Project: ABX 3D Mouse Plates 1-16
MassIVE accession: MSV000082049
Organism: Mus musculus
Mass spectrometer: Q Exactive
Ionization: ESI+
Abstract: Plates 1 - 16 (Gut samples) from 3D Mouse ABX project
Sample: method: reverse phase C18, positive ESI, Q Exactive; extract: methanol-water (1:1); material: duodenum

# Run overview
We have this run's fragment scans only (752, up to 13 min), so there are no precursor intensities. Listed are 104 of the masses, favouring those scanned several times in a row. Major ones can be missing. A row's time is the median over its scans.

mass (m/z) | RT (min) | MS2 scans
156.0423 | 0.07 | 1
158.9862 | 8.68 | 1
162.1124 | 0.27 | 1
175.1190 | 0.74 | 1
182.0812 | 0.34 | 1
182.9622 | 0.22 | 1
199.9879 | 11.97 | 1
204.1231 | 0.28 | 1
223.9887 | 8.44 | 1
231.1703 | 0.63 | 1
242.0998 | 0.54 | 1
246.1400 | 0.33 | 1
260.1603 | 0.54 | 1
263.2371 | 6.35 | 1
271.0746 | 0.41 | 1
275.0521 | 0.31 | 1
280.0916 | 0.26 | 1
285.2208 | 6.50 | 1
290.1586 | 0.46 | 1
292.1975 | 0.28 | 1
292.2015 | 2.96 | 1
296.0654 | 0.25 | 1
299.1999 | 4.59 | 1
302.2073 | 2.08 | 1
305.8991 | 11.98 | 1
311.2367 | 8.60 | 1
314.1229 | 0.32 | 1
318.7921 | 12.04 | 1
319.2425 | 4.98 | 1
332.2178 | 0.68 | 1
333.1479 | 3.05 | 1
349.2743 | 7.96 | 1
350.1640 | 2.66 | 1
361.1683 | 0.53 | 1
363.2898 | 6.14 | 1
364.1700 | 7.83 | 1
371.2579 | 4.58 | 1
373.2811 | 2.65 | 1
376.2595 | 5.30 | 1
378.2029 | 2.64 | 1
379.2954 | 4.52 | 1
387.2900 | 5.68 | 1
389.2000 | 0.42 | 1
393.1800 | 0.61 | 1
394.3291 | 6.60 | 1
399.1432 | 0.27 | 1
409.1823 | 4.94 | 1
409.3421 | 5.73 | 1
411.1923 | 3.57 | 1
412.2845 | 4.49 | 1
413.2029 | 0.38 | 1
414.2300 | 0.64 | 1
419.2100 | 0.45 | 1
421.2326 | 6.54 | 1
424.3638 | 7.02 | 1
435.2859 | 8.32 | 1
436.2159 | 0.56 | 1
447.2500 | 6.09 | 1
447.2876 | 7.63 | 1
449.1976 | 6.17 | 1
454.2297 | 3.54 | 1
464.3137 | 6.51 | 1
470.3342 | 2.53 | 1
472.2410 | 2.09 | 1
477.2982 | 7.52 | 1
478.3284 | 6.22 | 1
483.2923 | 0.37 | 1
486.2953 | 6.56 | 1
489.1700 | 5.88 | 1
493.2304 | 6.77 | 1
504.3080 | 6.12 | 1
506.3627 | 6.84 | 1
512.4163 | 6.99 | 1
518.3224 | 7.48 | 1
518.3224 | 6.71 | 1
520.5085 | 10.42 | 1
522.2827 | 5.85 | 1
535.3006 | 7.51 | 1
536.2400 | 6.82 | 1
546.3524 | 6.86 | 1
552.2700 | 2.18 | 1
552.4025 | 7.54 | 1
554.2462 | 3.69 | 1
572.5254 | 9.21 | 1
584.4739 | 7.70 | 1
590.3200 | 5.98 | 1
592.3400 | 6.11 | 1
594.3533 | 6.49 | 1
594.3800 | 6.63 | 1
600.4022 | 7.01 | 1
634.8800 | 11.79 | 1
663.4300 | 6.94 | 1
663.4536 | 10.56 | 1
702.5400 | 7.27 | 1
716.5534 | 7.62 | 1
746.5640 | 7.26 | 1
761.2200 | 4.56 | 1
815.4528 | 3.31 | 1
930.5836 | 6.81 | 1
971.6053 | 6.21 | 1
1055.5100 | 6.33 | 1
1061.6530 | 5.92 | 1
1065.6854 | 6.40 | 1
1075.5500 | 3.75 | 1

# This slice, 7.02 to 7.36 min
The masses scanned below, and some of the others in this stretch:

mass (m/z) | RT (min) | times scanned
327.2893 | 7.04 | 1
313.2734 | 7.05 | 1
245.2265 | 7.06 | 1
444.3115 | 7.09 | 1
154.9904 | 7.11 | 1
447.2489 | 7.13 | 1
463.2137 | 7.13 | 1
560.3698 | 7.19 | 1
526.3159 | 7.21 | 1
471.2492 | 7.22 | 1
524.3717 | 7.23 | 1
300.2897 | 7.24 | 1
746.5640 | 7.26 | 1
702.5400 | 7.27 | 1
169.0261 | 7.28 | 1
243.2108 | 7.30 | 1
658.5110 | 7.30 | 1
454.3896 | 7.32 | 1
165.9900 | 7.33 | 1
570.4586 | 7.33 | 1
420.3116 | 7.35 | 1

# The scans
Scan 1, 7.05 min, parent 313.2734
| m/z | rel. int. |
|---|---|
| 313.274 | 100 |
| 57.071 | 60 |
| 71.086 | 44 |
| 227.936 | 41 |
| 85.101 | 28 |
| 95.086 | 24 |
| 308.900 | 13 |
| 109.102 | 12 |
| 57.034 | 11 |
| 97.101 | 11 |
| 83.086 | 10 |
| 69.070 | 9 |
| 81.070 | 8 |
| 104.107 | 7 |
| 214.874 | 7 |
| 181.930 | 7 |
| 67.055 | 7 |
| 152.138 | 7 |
Likely the lipid MG 16:0 (C19H38O4, [M+H-H2O]+).
Assigned peaks:
  57.034: C3H5O+
  57.071: C4H9+
  67.055: C5H7+
  69.070: C5H9+
  71.086: C5H11+
  81.070: C6H9+
  83.086: C6H11+
  85.101: C6H13+
  95.086: C7H11+
  97.101: C7H13+
  109.102: C8H13+
  313.274: C19H37O3+ precursor

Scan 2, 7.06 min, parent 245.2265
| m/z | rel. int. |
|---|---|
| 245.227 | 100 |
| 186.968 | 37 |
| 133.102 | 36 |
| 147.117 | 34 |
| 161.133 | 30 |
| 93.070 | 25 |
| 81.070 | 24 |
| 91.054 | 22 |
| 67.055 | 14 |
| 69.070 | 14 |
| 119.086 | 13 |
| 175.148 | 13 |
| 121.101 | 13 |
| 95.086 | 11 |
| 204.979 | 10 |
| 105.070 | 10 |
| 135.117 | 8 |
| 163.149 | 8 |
Ion formula C18H29+; adduct and structure open.
Candidates for C18H30O [M+H-H2O]+, with the chance of each:
  octadeca-7,9,12,15-tetraen-6-ol, CCC=CCC=CCC=CC=CC(O)CCCCC 0.44
  octadeca-3,6,10,12-tetraen-9-ol, CCC=CCC=CCC(O)C=CC=CCCCCC 0.06
  octadeca-4,6,9,12-tetraen-3-ol, CCCCCC=CCC=CCC=CC=CC(O)CC 0.04
  other 0.46
Assigned peaks:
  67.055: C5H7+
  69.070: C5H9+
  81.070: C6H9+
  91.054: C7H7+
  93.070: C7H9+
  95.086: C7H11+
  105.070: C8H9+
  119.086: C9H11+
  121.101: C9H13+
  133.102: C10H13+
  135.117: C10H15+
  147.117: C11H15+ (C7H14 lost)
  161.133: C12H17+ (C6H12 lost)
  163.149: C12H19+ (C6H10 lost)
  175.148: C13H19+ (C5H10 lost)
  245.227: C18H29+ precursor

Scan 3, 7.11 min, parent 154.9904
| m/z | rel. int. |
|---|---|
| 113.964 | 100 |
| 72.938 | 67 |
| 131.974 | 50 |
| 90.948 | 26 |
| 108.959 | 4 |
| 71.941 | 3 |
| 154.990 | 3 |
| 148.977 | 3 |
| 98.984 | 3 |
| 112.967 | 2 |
Reads as inorganic or metal-containing ion.

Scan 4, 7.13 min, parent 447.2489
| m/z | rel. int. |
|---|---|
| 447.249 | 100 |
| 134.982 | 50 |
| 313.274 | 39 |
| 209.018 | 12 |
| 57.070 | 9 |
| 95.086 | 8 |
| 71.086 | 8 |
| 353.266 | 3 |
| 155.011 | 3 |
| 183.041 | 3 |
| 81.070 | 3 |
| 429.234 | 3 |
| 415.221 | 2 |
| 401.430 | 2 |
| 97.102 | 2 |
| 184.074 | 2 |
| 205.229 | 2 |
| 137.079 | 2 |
[M+Na]+ of C20H41O7P; a weak lead is CCCCCCCCCCCCCCCC(=O)OCC(O)COP(=O)(O)OC or something close to it.
Assigned peaks:
  57.070: C4H9+
  71.086: C5H11+
  81.070: C6H9+
  95.086: C7H11+
  97.102: C7H13+
  134.982: CH5NaO4P+
  209.018: C4H11NaO6P+
  313.274: C19H37O3+
  353.266: C19H38NaO4+ (CH3O3P lost)
  415.221: C19H37NaO6P+ (CH4O lost)
  447.249: C20H41NaO7P+ precursor

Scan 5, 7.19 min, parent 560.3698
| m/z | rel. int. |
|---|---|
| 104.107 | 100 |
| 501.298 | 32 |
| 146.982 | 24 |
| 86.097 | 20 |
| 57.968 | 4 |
Likely the lipid LPC 19:0 (C27H56NO7P, [M+Na]+).
Assigned peaks:
  86.097: C5H12N+
  104.107: C5H14NO+
  146.982: C2H5NaO4P+
  501.298: C24H47NaO7P+ (C3H9N lost)

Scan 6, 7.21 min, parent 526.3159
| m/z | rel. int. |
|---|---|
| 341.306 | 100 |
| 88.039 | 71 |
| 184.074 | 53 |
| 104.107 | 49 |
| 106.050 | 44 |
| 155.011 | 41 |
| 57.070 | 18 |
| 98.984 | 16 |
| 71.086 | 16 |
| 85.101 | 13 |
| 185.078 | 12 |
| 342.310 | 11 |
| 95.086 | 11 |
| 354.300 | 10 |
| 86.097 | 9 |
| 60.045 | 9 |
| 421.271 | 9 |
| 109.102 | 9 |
A weak lead: LPS 18:0, C24H48NO9P, [M+H]+.
Assigned peaks:
  57.070: C4H9+
  60.045: C2H6NO+
  71.086: C5H11+
  85.101: C6H13+
  86.097: C5H12N+
  88.039: C3H6NO2+
  95.086: C7H11+
  98.984: H4O4P+
  104.107: C5H14NO+
  106.050: C3H8NO3+
  109.102: C8H13+
  155.011: C3H8O5P+
  184.074: C5H15NO4P+
  341.306: C21H41O3+
  354.300: C21H40NO3+
  421.271: C21H42O6P+

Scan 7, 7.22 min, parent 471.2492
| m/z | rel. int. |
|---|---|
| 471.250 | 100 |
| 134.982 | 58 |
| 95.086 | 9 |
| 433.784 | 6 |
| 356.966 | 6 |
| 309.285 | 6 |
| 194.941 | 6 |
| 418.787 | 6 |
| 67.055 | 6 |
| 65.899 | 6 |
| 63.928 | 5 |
Likely formula C22H41O7P ([M+Na]+, ion C22H41NaO7P+). This scan alone may not settle the call.
Candidates for C22H41O7P [M+Na]+, with the chance of each:
  CCCCCC=CCC=CCCCCCCCC(=O)OCC(O)COP(=O)(O)OC 0.33
  CCCCCC=CCC=CCCCCCCCC(=O)OC(CO)COP(=O)(O)OC (in silico) 0.04
  other 0.63
Assigned peaks:
  67.055: C5H7+
  95.086: C7H11+
  134.982: CH5NaO4P+
  471.250: C22H41NaO7P+ precursor

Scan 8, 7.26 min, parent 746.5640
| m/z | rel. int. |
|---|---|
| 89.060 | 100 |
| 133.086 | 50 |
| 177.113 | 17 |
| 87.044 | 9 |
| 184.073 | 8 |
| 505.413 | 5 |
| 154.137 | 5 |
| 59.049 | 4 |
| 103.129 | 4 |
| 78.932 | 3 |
Likely formula C37H76O13 ([M+NH4]+, ion C37H80NO13+). Likely class: Organooxygen compounds.
Candidates for C37H76O13 [M+NH4]+, with the chance of each:
  CCCCCCCCCCCCCOCCOCCOCCOCCOCCOCCOCCOCCOCCOCCOCCOCCO 0.46
  CC(C)CCCCCCCCCCOCCOCCOCCOCCOCCOCCOCCOCCOCCOCCOCCOCCO 0.04
  other 0.50
Assigned peaks:
  59.049: C3H7O+
  87.044: C4H7O2+
  89.060: C4H9O2+
  133.086: C6H13O3+
  177.113: C8H17O4+

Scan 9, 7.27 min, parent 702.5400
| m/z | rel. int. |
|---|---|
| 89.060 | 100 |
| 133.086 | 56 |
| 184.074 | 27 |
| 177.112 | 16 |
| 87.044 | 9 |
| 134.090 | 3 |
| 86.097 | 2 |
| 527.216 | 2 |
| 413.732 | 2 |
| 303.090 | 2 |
[M+NH4]+ of C35H72O12; a weak lead is CCCCCCCCCCCCCOCCOCCOCCOCCOCCOCCOCCOCCOCCOCCOCCO or something close to it.
Assigned peaks:
  87.044: C4H7O2+
  89.060: C4H9O2+
  133.086: C6H13O3+
  177.112: C8H17O4+

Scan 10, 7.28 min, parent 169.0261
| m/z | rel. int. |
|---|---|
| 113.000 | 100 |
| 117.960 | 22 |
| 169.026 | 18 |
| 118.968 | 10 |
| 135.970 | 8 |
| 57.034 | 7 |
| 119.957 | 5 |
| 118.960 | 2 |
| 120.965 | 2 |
Likely formula C4H9O5P ([M+H]+, ion C4H10O5P+). This scan alone may not settle the call.
Candidates for C4H9O5P [M+H]+, with the chance of each:
  methyl oxiran-2-ylmethyl hydrogen phosphate, COP(=O)(O)OCC1CO1 0.12
  COP1(=O)OCC(O)CO1 0.03
  other 0.85
Assigned peaks:
  57.034: C3H5O+
  113.000: CH6O4P+ (C3H4O lost)
  169.026: C4H10O5P+ precursor

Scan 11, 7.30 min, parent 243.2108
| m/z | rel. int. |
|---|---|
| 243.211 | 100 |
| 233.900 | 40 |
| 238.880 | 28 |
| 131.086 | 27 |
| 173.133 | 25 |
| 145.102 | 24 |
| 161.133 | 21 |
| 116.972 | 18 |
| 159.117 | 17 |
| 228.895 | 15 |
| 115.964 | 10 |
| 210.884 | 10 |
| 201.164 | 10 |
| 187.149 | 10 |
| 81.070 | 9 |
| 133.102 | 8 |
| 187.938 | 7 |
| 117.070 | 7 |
Ion formula probably C18H27+. Possibly formed in the source.
Assigned peaks:
  81.070: C6H9+
  117.070: C9H9+
  131.086: C10H11+
  133.102: C10H13+
  145.102: C11H13+ (C7H14 lost)
  159.117: C12H15+ (C6H12 lost)
  161.133: C12H17+ (C6H10 lost)
  173.133: C13H17+ (C5H10 lost)
  187.149: C14H19+ (C4H8 lost)
  201.164: C15H21+ (C3H6 lost)
  243.211: C18H27+ precursor

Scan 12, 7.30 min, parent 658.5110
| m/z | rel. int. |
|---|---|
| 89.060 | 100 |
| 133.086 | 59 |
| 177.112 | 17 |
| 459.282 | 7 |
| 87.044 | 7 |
Likely formula C33H68O11 ([M+NH4]+, ion C33H72NO11+). Likely class: Organooxygen compounds.
Candidates for C33H68O11 [M+NH4]+, with the chance of each:
  C13-Alcohol-10-ethoxylate, CCCCCCCCCCCCCOCCOCCOCCOCCOCCOCCOCCOCCOCCOCCO 0.23
  CCCCCCCCCCCC(C)OCCOCCOCCOCCOCCOCCOCCOCCOCCOCCO 0.20
  CC(C)CCCCCCCCCCOCCOCCOCCOCCOCCOCCOCCOCCOCCOCCO 0.05
  other 0.52
Assigned peaks:
  87.044: C4H7O2+
  89.060: C4H9O2+
  133.086: C6H13O3+
  177.112: C8H17O4+
  459.282: C20H43O11+

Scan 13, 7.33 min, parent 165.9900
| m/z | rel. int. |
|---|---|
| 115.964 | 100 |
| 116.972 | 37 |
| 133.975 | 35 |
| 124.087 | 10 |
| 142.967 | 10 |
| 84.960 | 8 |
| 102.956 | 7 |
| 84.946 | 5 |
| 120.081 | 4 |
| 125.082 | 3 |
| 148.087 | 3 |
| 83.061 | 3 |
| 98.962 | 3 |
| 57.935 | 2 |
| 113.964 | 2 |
Reads as inorganic or metal-containing ion.

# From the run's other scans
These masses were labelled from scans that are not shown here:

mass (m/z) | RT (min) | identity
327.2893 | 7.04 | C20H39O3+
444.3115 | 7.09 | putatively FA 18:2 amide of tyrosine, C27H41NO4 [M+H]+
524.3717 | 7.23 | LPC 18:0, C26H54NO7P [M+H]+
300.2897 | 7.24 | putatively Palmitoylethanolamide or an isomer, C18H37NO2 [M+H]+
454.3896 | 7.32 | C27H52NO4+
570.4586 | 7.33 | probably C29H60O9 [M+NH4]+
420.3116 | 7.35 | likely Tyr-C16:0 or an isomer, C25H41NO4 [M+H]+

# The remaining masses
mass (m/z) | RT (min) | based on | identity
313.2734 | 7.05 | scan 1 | likely MG 16:0, C19H38O4 [M+H-H2O]+
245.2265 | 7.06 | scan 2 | C18H29+
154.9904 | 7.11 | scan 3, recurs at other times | probably an inorganic or metal-containing ion (perhaps background, or a peak's tail)
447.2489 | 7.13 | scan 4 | tentatively CCCCCCCCCCCCCCCC(=O)OCC(O)COP(=O)(O)OC or an isomer, C20H41O7P [M+Na]+
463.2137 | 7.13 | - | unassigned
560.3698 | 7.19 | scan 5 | likely LPC 19:0, C27H56NO7P [M+Na]+
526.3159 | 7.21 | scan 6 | tentatively LPS 18:0, C24H48NO9P [M+H]+
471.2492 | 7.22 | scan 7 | probably C22H41O7P [M+Na]+
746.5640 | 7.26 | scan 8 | probably C37H76O13 [M+NH4]+
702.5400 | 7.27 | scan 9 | tentatively CCCCCCCCCCCCCOCCOCCOCCOCCOCCOCCOCCOCCOCCOCCOCCO or an isomer, C35H72O12 [M+NH4]+, usually a lab contaminant
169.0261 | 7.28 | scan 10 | probably C4H9O5P [M+H]+
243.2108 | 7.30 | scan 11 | tentatively C18H27+
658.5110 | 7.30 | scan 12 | probably C33H68O11 [M+NH4]+
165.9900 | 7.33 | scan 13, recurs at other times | probably an inorganic or metal-containing ion (perhaps background, or a peak's tail)